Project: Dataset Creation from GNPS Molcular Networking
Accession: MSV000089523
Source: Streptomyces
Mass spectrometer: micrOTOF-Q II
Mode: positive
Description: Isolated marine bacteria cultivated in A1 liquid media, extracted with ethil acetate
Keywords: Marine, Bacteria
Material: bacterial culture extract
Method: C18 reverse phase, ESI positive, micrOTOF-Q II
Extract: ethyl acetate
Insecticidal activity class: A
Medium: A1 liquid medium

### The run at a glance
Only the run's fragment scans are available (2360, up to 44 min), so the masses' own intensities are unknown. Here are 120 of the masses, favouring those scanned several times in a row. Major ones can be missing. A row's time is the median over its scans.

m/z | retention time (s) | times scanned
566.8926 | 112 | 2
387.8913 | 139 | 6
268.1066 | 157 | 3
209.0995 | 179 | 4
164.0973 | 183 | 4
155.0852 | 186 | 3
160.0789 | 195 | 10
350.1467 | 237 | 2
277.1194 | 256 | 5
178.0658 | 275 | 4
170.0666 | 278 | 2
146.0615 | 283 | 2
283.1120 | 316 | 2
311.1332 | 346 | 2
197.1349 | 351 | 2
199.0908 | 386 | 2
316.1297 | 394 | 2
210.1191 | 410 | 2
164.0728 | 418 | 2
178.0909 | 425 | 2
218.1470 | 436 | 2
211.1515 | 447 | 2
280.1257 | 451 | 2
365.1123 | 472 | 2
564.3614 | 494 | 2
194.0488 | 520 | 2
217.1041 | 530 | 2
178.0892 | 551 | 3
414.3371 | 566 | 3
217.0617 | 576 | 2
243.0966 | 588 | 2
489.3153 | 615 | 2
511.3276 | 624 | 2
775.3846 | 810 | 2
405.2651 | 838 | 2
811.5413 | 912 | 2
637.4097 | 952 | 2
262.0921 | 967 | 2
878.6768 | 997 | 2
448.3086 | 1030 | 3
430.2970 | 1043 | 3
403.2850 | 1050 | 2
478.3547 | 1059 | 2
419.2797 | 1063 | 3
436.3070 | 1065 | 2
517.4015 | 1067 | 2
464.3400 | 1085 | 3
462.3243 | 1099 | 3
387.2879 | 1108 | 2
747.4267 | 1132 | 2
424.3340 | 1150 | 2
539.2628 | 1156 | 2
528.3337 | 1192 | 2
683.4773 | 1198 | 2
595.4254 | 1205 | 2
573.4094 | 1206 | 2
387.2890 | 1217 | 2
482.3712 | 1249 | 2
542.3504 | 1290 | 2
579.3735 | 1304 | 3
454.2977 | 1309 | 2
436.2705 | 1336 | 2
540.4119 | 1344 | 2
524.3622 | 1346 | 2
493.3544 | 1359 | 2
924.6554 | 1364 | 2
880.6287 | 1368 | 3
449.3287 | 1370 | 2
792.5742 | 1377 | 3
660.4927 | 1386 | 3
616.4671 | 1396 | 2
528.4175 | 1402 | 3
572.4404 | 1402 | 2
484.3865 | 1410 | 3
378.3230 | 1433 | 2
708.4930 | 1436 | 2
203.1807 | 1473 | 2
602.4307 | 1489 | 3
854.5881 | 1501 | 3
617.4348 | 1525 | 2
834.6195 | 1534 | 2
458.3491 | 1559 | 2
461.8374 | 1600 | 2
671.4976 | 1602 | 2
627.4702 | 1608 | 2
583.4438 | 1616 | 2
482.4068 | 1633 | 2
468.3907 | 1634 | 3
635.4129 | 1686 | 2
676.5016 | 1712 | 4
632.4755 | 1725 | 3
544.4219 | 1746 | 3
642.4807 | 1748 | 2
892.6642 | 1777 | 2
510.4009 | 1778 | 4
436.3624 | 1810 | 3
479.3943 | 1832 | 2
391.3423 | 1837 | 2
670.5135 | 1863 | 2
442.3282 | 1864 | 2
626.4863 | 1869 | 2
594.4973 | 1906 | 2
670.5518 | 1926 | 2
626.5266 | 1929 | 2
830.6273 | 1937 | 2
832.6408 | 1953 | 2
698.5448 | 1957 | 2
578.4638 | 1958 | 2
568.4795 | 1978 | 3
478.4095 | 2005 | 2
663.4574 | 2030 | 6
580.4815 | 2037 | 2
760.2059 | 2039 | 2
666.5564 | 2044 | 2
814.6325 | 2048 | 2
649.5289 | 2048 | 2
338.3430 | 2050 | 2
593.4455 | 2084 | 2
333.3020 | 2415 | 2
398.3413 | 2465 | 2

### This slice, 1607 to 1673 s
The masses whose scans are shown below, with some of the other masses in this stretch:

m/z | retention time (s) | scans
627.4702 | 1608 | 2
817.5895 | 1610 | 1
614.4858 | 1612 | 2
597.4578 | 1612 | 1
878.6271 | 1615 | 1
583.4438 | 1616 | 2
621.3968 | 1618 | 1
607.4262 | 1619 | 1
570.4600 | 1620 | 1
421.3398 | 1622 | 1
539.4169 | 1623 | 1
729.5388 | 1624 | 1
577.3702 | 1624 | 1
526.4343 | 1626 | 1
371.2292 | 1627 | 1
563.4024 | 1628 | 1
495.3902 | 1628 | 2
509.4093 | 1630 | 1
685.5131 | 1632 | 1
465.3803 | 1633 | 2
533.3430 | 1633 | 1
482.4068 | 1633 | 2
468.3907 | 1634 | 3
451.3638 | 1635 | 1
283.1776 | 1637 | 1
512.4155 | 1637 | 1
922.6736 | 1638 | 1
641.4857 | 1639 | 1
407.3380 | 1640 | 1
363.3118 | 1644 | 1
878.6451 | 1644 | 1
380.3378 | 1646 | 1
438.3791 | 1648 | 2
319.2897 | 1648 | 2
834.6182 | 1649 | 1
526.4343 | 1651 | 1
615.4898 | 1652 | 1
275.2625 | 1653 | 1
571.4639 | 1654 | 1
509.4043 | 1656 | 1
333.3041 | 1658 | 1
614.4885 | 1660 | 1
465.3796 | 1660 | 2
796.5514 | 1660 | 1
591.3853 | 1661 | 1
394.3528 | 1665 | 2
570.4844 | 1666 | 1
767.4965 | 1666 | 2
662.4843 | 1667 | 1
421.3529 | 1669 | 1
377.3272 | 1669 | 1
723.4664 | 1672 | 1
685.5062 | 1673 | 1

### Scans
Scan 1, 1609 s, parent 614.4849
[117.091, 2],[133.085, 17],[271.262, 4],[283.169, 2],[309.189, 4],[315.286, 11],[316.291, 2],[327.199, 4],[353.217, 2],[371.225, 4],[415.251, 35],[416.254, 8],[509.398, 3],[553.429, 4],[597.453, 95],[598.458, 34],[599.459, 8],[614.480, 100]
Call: Ion C31H68NO10+, likely [M+NH4]+ of C31H64O10; structure open. Likely class: Organooxygen compounds.
Annotated peaks:
597.453 C31H65O10+ (NH3 lost)
553.429 C29H61O9+ (C2H7NO lost)
415.251 C18H39O10+
371.225 C16H35O9+
327.199 C14H31O8+
315.286 C19H39O3+
309.189 C14H29O7+
133.085 C6H13O3+

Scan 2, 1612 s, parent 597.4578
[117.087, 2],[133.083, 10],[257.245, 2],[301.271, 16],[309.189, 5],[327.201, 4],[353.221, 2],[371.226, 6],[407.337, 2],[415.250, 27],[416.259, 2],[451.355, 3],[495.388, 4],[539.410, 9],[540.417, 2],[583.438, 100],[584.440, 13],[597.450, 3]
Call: Elutes with scan 1, and together they fit one molecule, C31H64O10, as [M+NH4]+ there and [M+H]+ here. The ion is then C31H65O10+.
Annotated peaks:
597.450 precursor
583.438 C30H63O10+ (CH2 lost)
539.410 C28H59O9+ (C3H6O lost)
495.388 C26H55O8+
415.250 C18H39O10+
371.226 C16H35O9+
309.189 C14H29O7+
301.271 C18H37O3+
133.083 C6H13O3+

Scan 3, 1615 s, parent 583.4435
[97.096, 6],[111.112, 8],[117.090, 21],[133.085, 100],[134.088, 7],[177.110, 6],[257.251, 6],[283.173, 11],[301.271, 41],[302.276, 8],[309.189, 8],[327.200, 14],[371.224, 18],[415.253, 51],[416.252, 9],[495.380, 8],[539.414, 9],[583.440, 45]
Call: [M+H]+ of C30H62O10; probably Polidocanol, CCCCCCCCCCCCOCCOCCOCCOCCOCCOCCOCCOCCOCCO or a near isomer.
Annotated peaks:
583.440 precursor
539.414 C28H59O9+ (C2H4O lost)
415.253 C18H39O10+
371.224 C16H35O9+
327.200 C14H31O8+
309.189 C14H29O7+
301.271 C18H37O3+
283.173 C12H27O7+
177.110 C8H17O4+
133.085 C6H13O3+
117.090 C6H13O2+
Possible structures for C30H62O10 [M+H]+ (probability):
46% Polidocanol, CCCCCCCCCCCCOCCOCCOCCOCCOCCOCCOCCOCCOCCO
54% other

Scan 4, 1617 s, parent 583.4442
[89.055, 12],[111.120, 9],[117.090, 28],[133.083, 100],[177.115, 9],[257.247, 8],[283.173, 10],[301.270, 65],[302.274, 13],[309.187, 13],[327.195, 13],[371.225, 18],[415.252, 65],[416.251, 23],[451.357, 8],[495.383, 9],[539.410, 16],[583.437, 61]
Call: Ion formula C30H63O10+; adduct and structure open.
Annotated peaks:
583.437 precursor
539.410 C28H59O9+ (C2H4O lost)
495.383 C26H55O8+ (C4H8O2 lost)
451.357 C24H51O7+
415.252 C18H39O10+
371.225 C16H35O9+
301.270 C18H37O3+
283.173 C12H27O7+
257.247 C16H33O2+
117.090 C6H13O2+

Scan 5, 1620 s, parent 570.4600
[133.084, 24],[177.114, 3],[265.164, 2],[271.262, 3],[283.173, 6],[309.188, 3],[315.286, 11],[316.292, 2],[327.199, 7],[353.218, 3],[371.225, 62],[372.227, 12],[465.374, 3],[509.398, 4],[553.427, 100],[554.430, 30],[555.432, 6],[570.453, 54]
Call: Ion C29H64NO9+, likely [M+NH4]+ of C29H60O9; structure open.
Annotated peaks:
570.453 precursor
553.427 C29H61O9+ (NH3 lost)
371.225 C16H35O9+
327.199 C14H31O8+
283.173 C12H27O7+
133.084 C6H13O3+
Possible structures for C29H60O9 [M+NH4]+ (probability):
24% CCCCCCCCCCCCCOCCOCCOCCOCCOCCOCCOCCOCCO
76% other

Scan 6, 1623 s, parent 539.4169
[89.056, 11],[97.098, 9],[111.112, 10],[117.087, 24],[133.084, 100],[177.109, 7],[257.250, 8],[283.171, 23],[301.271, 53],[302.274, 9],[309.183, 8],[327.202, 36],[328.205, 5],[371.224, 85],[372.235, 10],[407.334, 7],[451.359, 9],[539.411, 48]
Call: Ion C28H59O9+, likely [M+H]+ of C28H58O9; structure open. Likely class: Organooxygen compounds.
Annotated peaks:
539.411 precursor
451.359 C24H51O7+ (C4H8O2 lost)
407.334 C22H47O6+
371.224 C16H35O9+
327.202 C14H31O8+
301.271 C18H37O3+
133.084 C6H13O3+
Possible structures for C28H58O9 [M+H]+ (probability):
47% Octaethylene glycol monododecyl ether, CCCCCCCCCCCCOCCOCCOCCOCCOCCOCCOCCOCCO
5% CCCCCCCCCCCCC(O)COCCOCCOCCOCCOCCOCCOCCO
48% other

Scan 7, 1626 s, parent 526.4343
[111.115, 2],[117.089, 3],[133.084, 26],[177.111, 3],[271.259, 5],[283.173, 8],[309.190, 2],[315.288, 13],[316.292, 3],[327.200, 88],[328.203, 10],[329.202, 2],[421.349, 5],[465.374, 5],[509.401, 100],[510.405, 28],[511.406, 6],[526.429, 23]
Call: Ion C27H60NO8+, likely [M+NH4]+ of C27H56O8; structure open.
Annotated peaks:
526.429 precursor
509.401 C27H57O8+ (NH3 lost)
465.374 C25H53O7+ (C2H7NO lost)
421.349 C23H49O6+
327.200 C14H31O8+
283.173 C12H27O7+
Possible structures for C27H56O8 [M+NH4]+ (probability):
12% CCCCCCCCCCCCCOCCOCCOCCOCCOCCOCCOCCO
8% CC(C)CCCCCCCCCCOCCOCCOCCOCCOCCOCCOCCO
80% other

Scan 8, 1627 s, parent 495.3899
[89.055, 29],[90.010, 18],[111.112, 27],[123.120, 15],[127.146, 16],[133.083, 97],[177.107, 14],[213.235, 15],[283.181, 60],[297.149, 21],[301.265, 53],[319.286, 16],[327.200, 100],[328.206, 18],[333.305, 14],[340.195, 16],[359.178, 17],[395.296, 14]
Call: Ion C26H55O8+, likely [M+H]+ of C26H54O8; structure open. Much of the strong signal is not assigned to this ion.

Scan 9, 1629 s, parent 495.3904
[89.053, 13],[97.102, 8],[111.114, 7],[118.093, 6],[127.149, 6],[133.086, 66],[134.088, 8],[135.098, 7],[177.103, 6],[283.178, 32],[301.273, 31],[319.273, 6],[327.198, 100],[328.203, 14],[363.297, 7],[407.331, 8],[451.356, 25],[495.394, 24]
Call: Ion C26H55O8+, likely [M+H]+ of C26H54O8; structure open.
Annotated peaks:
451.356 C24H51O7+ (C2H4O lost)
407.331 C22H47O6+ (C4H8O2 lost)
327.198 C14H31O8+
301.273 C18H37O3+
133.086 C6H13O3+
127.149 C9H19+
97.102 C7H13+
Possible structures for C26H54O8 [M+H]+ (probability):
43% Dodecylheptaglycol, CCCCCCCCCCCCOCCOCCOCCOCCOCCOCCOCCO
6% CCCCCCCC(CCCC)OCCOCCOCCOCCOCCOCCOCCO
4% CCCCCCCCCCCCC(O)COCCOCCOCCOCCOCCOCCO
47% other

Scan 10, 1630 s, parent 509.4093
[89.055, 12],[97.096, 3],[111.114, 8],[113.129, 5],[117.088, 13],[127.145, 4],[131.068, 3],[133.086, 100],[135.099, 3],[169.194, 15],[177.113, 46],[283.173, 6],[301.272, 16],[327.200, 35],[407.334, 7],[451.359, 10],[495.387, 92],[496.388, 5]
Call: Elutes with scan 7, and together they fit one molecule, C27H56O8, as [M+NH4]+ there and [M+H]+ here. The ion is then C27H57O8+.
Annotated peaks:
495.387 C26H55O8+ (CH2 lost)
451.359 C24H51O7+ (C3H6O lost)
407.334 C22H47O6+
327.200 C14H31O8+
301.272 C18H37O3+
283.173 C12H27O7+
169.194 C12H25+

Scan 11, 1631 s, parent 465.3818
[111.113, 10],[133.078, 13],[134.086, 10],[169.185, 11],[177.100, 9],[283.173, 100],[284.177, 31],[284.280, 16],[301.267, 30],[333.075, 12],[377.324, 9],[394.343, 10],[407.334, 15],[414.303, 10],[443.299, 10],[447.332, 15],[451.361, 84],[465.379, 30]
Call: Tentative composition C25H53O7+. This scan alone may not settle the call.
Annotated peaks:
465.379 precursor
451.361 C24H51O7+ (CH2 lost)
407.334 C22H47O6+ (C3H6O lost)
377.324 C21H45O5+ (C4H8O2 lost)
283.173 C12H27O7+
Possible structures for C25H52O7 [M+H]+ (probability):
13% CCCCCCCCCCCCCOCCOCCOCCOCCOCCOCCO
3% CC(C)CCCCCCCCCCOCCOCCOCCOCCOCCOCCO
84% other

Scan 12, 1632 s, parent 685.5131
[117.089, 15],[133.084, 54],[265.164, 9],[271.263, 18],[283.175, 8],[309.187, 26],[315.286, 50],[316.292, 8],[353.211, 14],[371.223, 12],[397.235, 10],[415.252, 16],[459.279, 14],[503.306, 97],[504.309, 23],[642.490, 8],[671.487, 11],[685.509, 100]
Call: Tentative composition C35H73O12+.
Annotated peaks:
685.509 precursor
671.487 C34H71O12+ (CH2 lost)
503.306 C22H47O12+
459.279 C20H43O11+
415.252 C18H39O10+
315.286 C19H39O3+
309.187 C14H29O7+
283.175 C12H27O7+
271.263 C17H35O2+
265.164 C12H25O6+
133.084 C6H13O3+
117.089 C6H13O2+

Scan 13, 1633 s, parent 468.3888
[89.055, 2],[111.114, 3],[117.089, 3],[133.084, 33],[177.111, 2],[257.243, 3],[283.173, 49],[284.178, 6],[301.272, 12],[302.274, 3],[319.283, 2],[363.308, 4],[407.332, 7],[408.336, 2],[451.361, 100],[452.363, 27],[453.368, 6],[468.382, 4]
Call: [M+NH4]+ of C24H50O7; a weak lead is Hexaethylene glycol monododecyl ether, CCCCCCCCCCCCOCCOCCOCCOCCOCCOCCO or something close to it.
Annotated peaks:
468.382 precursor
451.361 C24H51O7+ (NH3 lost)
407.332 C22H47O6+ (C2H7NO lost)
363.308 C20H43O5+
283.173 C12H27O7+

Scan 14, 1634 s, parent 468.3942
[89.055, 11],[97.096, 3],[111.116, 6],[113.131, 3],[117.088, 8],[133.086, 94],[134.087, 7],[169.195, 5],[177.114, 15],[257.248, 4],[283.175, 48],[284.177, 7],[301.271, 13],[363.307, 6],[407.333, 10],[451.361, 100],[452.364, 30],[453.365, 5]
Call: [M+NH4]+ of C24H50O7; a weak lead is Hexaethylene glycol monododecyl ether, CCCCCCCCCCCCOCCOCCOCCOCCOCCOCCO or something close to it.
Annotated peaks:
451.361 C24H51O7+ (NH3 lost)
407.333 C22H47O6+ (C2H7NO lost)
363.307 C20H43O5+
283.175 C12H27O7+
169.195 C12H25+
111.116 C8H15+

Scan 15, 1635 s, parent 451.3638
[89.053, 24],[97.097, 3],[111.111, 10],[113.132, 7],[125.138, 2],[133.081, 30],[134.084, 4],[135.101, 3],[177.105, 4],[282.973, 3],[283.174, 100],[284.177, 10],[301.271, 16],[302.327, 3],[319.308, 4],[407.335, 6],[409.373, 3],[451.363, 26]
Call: Appears at about the same time as scan 13, and together they fit one molecule, C24H50O7, as [M+NH4]+ there and [M+H]+ here. That would make the ion C24H51O7+.
Annotated peaks:
451.363 precursor
407.335 C22H47O6+ (C2H4O lost)
301.271 C18H37O3+
283.174 C12H27O7+
113.132 C8H17+
Possible structures for C24H50O7 [M+H]+ (probability):
38% Hexaethylene glycol monododecyl ether, CCCCCCCCCCCCOCCOCCOCCOCCOCCOCCO
4% CC(C)CC(C)CC(CC(C)C)OCCOCCOCCOCCOCCOCCO
4% CCCCCCCC(CCCC)OCCOCCOCCOCCOCCOCCO
4% CCCCCCCCOCCOCCOCCOCCOCCOCCCCCCO
50% other

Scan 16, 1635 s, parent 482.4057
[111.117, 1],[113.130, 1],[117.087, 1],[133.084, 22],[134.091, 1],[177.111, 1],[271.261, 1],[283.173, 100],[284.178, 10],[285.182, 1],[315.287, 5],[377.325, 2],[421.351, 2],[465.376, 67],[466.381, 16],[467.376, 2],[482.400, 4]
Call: Ion C25H56NO7+, likely [M+NH4]+ of C25H52O7; structure open.
Annotated peaks:
482.400 precursor
465.376 C25H53O7+ (NH3 lost)
283.173 C12H27O7+

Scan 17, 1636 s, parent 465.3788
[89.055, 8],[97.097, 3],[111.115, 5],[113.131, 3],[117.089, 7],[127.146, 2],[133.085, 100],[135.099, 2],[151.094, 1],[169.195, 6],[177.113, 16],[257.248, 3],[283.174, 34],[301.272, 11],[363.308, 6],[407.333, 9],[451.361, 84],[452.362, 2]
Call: Comes out with scan 16, and the two masses fit one molecule, C25H52O7, as [M+NH4]+ there and [M+H]+ here. So this ion is probably C25H53O7+.
Annotated peaks:
451.361 C24H51O7+ (CH2 lost)
407.333 C22H47O6+ (C3H6O lost)
363.308 C20H43O5+
301.272 C18H37O3+
283.174 C12H27O7+
169.195 C12H25+
117.089 C6H13O2+
111.115 C8H15+
Possible structures for C25H52O7 [M+H]+ (probability):
18% CCCCCCCCCCCCCOCCOCCOCCOCCOCCOCCO
4% CC(C)CCCCCCCCCCOCCOCCOCCOCCOCCOCCO
78% other

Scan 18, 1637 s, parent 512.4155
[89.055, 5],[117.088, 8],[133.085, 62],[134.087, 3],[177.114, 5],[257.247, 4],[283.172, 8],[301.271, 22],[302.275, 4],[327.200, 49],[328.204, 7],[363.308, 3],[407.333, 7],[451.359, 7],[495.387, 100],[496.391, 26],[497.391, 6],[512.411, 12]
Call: [M+NH4]+ of C26H54O8; a weak lead is Dodecylheptaglycol, CCCCCCCCCCCCOCCOCCOCCOCCOCCOCCOCCO or something close to it.
Annotated peaks:
512.411 precursor
495.387 C26H55O8+ (NH3 lost)
451.359 C24H51O7+ (C2H7NO lost)
407.333 C22H47O6+
327.200 C14H31O8+
283.172 C12H27O7+
133.085 C6H13O3+

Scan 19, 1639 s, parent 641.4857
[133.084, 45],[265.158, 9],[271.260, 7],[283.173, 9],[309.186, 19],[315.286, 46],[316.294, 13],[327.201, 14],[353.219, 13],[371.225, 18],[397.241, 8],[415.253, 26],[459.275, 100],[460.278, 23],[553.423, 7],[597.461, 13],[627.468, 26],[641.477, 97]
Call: Tentative composition C33H69O11+.
Annotated peaks:
641.477 precursor
627.468 C32H67O11+ (CH2 lost)
597.461 C31H65O10+ (C2H4O lost)
553.423 C29H61O9+ (C4H8O2 lost)
459.275 C20H43O11+
415.253 C18H39O10+
397.241 C18H37O9+
371.225 C16H35O9+
353.219 C16H33O8+
327.201 C14H31O8+
315.286 C19H39O3+
283.173 C12H27O7+
271.260 C17H35O2+
265.158 C19H21O+
133.084 C6H13O3+
Possible structures for C33H68O11 [M+H]+ (probability):
20% C13-Alcohol-10-ethoxylate, CCCCCCCCCCCCCOCCOCCOCCOCCOCCOCCOCCOCCOCCOCCO
5% CCCCCCCCCCCC(C)OCCOCCOCCOCCOCCOCCOCCOCCOCCOCCO
75% other

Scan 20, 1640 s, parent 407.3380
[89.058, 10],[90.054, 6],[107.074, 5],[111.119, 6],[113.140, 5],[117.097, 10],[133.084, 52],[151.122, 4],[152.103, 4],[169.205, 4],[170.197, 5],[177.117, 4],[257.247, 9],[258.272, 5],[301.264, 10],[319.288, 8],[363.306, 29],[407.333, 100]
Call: Tentative composition C22H47O6+. Another ion of the same compound would help confirm this.
Annotated peaks:
407.333 precursor
363.306 C20H43O5+ (C2H4O lost)
257.247 C16H33O2+

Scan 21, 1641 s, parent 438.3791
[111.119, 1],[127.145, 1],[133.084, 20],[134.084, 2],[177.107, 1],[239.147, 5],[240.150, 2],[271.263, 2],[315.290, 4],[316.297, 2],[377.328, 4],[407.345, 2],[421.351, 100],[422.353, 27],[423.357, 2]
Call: Ion C23H52NO6+, likely [M+NH4]+ of C23H48O6; structure open.
Annotated peaks:
421.351 C23H49O6+ (NH3 lost)
377.328 C21H45O5+ (C2H7NO lost)
239.147 C10H23O6+
Possible structures for C23H48O6 [M+NH4]+ (probability):
27% 2-[2-[2-[2-(2-tridecoxyethoxy)ethoxy]ethoxy]ethoxy]ethanol, CCCCCCCCCCCCCOCCOCCOCCOCCOCCO
3% CCCCCCCCCCC(C)COCCOCCOCCOCCOCCO (in silico)
70% other

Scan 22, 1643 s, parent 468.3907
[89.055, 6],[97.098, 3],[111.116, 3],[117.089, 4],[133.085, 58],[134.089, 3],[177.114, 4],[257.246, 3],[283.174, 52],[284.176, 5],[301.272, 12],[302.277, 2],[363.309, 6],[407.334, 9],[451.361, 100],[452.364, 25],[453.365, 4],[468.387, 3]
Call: [M+NH4]+ of C24H50O7; a weak lead is Hexaethylene glycol monododecyl ether, CCCCCCCCCCCCOCCOCCOCCOCCOCCOCCO or something close to it.
Annotated peaks:
468.387 precursor
451.361 C24H51O7+ (NH3 lost)
407.334 C22H47O6+ (C2H7NO lost)
363.309 C20H43O5+
283.174 C12H27O7+
117.089 C6H13O2+

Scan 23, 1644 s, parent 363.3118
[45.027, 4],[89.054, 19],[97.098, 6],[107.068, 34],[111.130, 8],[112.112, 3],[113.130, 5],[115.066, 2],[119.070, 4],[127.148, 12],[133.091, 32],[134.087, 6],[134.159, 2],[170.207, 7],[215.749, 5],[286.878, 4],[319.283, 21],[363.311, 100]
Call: Ion formula C20H43O5+; adduct and structure open. Another ion of the same compound would help confirm this.

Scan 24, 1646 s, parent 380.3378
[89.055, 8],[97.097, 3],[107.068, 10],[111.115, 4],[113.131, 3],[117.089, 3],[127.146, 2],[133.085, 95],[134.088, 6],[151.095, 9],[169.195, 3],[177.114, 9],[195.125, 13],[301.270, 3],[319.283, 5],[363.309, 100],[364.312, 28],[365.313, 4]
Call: [M+NH4]+ of C20H42O5; probably 3,6,9,12-Tetraoxatetracosan-1-ol, CCCCCCCCCCCCOCCOCCOCCOCCO or a near isomer.
Annotated peaks:
363.309 C20H43O5+ (NH3 lost)
319.283 C18H39O4+ (C2H7NO lost)
151.095 C6H15O4+
111.115 C8H15+
107.068 C4H11O3+

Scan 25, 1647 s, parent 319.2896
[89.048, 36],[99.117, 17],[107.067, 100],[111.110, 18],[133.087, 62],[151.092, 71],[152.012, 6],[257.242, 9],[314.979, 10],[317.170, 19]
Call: Tentative composition C18H39O4+. This scan alone may not settle the call. Much of the strong signal is not assigned to this ion.

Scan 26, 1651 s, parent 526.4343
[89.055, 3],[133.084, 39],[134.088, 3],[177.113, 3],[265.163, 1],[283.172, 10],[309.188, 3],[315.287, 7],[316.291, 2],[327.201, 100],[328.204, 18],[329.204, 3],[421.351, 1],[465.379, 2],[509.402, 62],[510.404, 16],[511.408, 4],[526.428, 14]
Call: Ion C27H60NO8+, likely [M+NH4]+ of C27H56O8; structure open.
Annotated peaks:
526.428 precursor
509.402 C27H57O8+ (NH3 lost)
327.201 C14H31O8+
283.172 C12H27O7+
Possible structures for C27H56O8 [M+NH4]+ (probability):
7% CCCCCCCCCCCC(C)OCCOCCOCCOCCOCCOCCOCCO (in silico)
3% CCCCC(CCCC)(CCCC)OCCOCCOCCOCCOCCOCCOCCO
3% CCCCCCC(CCCCCC)OCCOCCOCCOCCOCCOCCOCCO (in silico)
3% CCCCCCCCCCC(CC)OCCOCCOCCOCCOCCOCCOCCO (in silico)
84% other

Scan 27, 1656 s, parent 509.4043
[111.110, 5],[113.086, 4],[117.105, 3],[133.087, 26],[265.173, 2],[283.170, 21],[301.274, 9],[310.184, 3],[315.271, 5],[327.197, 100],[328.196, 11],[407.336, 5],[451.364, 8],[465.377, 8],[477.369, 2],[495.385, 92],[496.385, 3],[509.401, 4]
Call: Elutes with scan 26, and the two masses fit one molecule, C27H56O8, as [M+NH4]+ there and [M+H]+ here. The ion is then C27H57O8+.
Annotated peaks:
509.401 precursor
495.385 C26H55O8+ (CH2 lost)
465.377 C25H53O7+ (C2H4O lost)
451.364 C24H51O7+ (C3H6O lost)
407.336 C22H47O6+
327.197 C14H31O8+
301.274 C18H37O3+

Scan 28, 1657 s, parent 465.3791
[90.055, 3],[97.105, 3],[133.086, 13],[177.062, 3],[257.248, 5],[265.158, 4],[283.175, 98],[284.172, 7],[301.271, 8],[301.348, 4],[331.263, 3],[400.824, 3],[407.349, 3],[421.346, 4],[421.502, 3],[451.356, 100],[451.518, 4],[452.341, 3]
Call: Ion C25H53O7+, likely [M+H]+ of C25H52O7; structure open.
Annotated peaks:
451.356 C24H51O7+ (CH2 lost)
421.346 C23H49O6+ (C2H4O lost)
301.271 C18H37O3+
283.175 C12H27O7+
257.248 C16H33O2+
Possible structures for C25H52O7 [M+H]+ (probability):
18% CCCCCCCCCCCCCOCCOCCOCCOCCOCCOCCO
4% CC(C)CCCCCCCCCCOCCOCCOCCOCCOCCOCCO
78% other

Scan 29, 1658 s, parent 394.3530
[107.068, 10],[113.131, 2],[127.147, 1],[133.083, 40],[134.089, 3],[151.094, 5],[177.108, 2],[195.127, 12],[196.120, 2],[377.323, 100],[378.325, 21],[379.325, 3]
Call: Tentative composition C21H48NO5+. This spectrum alone may not be enough to confirm it.
Annotated peaks:
377.323 C21H45O5+ (NH3 lost)
151.094 C6H15O4+
107.068 C4H11O3+

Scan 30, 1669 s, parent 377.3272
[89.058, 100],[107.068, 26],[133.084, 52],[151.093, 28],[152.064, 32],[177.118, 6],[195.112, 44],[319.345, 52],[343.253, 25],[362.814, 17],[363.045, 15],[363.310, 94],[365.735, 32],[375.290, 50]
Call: Ion formula C21H45O5+; adduct and structure open. Another ion of the same compound would help confirm this.

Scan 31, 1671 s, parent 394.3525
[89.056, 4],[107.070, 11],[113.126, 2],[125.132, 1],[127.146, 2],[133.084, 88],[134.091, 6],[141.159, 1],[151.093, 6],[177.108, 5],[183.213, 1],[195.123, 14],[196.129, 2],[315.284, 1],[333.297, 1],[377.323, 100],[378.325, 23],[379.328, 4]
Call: Ion C21H48NO5+, likely [M+NH4]+ of C21H44O5; structure open.
Annotated peaks:
377.323 C21H45O5+ (NH3 lost)
195.123 C8H19O5+
107.070 C4H11O3+
Possible structures for C21H44O5 [M+NH4]+ (probability):
24% 2-[2-[2-(2-tridecoxyethoxy)ethoxy]ethoxy]ethanol, CCCCCCCCCCCCCOCCOCCOCCOCCO
10% 2-[2-[2-[2-(11-methyldodecoxy)ethoxy]ethoxy]ethoxy]ethanol, CC(C)CCCCCCCCCCOCCOCCOCCOCCO
3% CCCCCCCCCC(C)CCOCCOCCOCCOCCO (in silico)
63% other

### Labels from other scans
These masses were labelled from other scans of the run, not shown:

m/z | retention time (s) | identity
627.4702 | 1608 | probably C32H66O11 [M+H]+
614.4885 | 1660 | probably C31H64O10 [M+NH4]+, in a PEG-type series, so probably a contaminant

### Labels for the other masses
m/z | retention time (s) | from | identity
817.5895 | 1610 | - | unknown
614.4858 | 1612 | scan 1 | probably C31H64O10 [M+NH4]+, in a PEG-type series, so probably a contaminant
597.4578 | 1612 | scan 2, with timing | probably [M+H]+ of the molecule that gives 614.4858 (C31H64O10), in a PEG-type series, so probably a contaminant
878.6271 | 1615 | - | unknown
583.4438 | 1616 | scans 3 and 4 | likely Polidocanol or an isomer, C30H62O10 [M+H]+, usually a lab contaminant
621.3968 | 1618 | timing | probably [M+K]+ of the molecule that gives 583.4438 (likely Polidocanol or an isomer), usually a lab contaminant
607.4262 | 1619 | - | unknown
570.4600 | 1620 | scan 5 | probably C29H60O9 [M+NH4]+
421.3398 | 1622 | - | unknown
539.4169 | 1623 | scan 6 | probably C28H58O9 [M+H]+
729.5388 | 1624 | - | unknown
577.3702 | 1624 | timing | probably [M+K]+ of the molecule that gives 539.4169 (C28H58O9)
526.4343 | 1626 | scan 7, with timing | probably [M+NH4]+ of the molecule that gives 509.4093 (C27H56O8)
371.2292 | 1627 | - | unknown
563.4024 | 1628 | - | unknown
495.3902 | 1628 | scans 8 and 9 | probably C26H54O8 [M+H]+ (the spectrum may be mixed)
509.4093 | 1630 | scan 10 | probably C27H56O8 [M+H]+
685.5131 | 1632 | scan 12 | tentatively C35H73O12+
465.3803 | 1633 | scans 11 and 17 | probably C25H52O7 [M+H]+, in a PEG-type series, so probably a contaminant
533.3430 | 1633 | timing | probably [M+K]+ of the molecule that gives 512.4155 (tentatively Dodecylheptaglycol or an isomer), usually a lab contaminant
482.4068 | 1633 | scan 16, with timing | probably [M+NH4]+ of the molecule that gives 465.3803 (C25H52O7), in a PEG-type series, so probably a contaminant
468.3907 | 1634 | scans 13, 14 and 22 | tentatively Hexaethylene glycol monododecyl ether or an isomer, C24H50O7 [M+NH4]+, usually a lab contaminant
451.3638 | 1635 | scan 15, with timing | probably [M+H]+ of the molecule that gives 468.3907 (tentatively Hexaethylene glycol monododecyl ether or an isomer), usually a lab contaminant
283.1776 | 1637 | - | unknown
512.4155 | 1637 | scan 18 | tentatively Dodecylheptaglycol or an isomer, C26H54O8 [M+NH4]+, usually a lab contaminant
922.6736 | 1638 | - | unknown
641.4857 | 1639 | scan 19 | tentatively C33H69O11+
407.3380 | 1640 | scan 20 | tentatively C22H47O6+
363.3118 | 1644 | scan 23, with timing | probably [M+H]+ of the molecule that gives 380.3378 (likely 3,6,9,12-Tetraoxatetracosan-1-ol or an isomer), usually a lab contaminant
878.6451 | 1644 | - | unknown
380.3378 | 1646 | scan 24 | likely 3,6,9,12-Tetraoxatetracosan-1-ol or an isomer, C20H42O5 [M+NH4]+, usually a lab contaminant
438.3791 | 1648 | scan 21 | probably C23H48O6 [M+NH4]+, in a PEG-type series, so probably a contaminant
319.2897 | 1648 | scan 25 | tentatively C18H39O4+ (the spectrum may be mixed)
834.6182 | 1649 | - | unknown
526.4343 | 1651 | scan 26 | probably C27H56O8 [M+NH4]+, in a PEG-type series, so probably a contaminant
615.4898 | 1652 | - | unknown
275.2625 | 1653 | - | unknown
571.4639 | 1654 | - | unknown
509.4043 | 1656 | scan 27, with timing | probably [M+H]+ of the molecule that gives 526.4343 (C27H56O8), in a PEG-type series, so probably a contaminant
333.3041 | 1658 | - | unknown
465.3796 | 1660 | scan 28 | probably C25H52O7 [M+H]+, in a PEG-type series, so probably a contaminant
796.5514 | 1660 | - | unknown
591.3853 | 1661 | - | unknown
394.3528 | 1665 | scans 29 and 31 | probably C21H44O5 [M+NH4]+, in a PEG-type series, so probably a contaminant
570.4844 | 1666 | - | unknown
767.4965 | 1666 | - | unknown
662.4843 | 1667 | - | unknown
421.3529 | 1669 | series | probably a PEG-type polymer or detergent, in a series with steps of C2H4O
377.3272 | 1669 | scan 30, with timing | probably [M+H]+ of the molecule that gives 394.3528 (C21H44O5), in a PEG-type series, so probably a contaminant
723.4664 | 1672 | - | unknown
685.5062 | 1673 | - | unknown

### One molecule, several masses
- At 1612 s, 2 masses probably come from one molecule, C31H64O10, in a PEG-type series, so probably a contaminant: 614.4858 [M+NH4]+ and 597.4578 [M+H]+.
- At 1616 s, 2 masses probably come from one molecule, likely Polidocanol or an isomer (C30H62O10), usually a lab contaminant: 583.4438 [M+H]+ and 621.3968 [M+K]+.
- At 1623 s, 2 masses probably come from one molecule, C28H58O9: 539.4169 [M+H]+ and 577.3702 [M+K]+.
- At 1630 s, 2 masses probably come from one molecule, C27H56O8: 509.4093 [M+H]+ and 526.4343 [M+NH4]+.
- At 1633 s, 2 masses probably come from one molecule, C25H52O7, in a PEG-type series, so probably a contaminant: 465.3803 [M+H]+ and 482.4068 [M+NH4]+.
- At 1634 s, 2 masses probably come from one molecule, tentatively Hexaethylene glycol monododecyl ether or an isomer (C24H50O7), usually a lab contaminant: 468.3907 [M+NH4]+ and 451.3638 [M+H]+.
- At 1637 s, 2 masses probably come from one molecule, tentatively Dodecylheptaglycol or an isomer (C26H54O8), usually a lab contaminant: 512.4155 [M+NH4]+ and 533.3430 [M+K]+.
- At 1646 s, 2 masses probably come from one molecule, likely 3,6,9,12-Tetraoxatetracosan-1-ol or an isomer (C20H42O5), usually a lab contaminant: 380.3378 [M+NH4]+ and 363.3118 [M+H]+.
- At 1651 s, 2 masses probably come from one molecule, C27H56O8, in a PEG-type series, so probably a contaminant: 526.4343 [M+NH4]+ and 509.4043 [M+H]+.
- At 1665 s, 2 masses probably come from one molecule, C21H44O5, in a PEG-type series, so probably a contaminant: 394.3528 [M+NH4]+ and 377.3272 [M+H]+.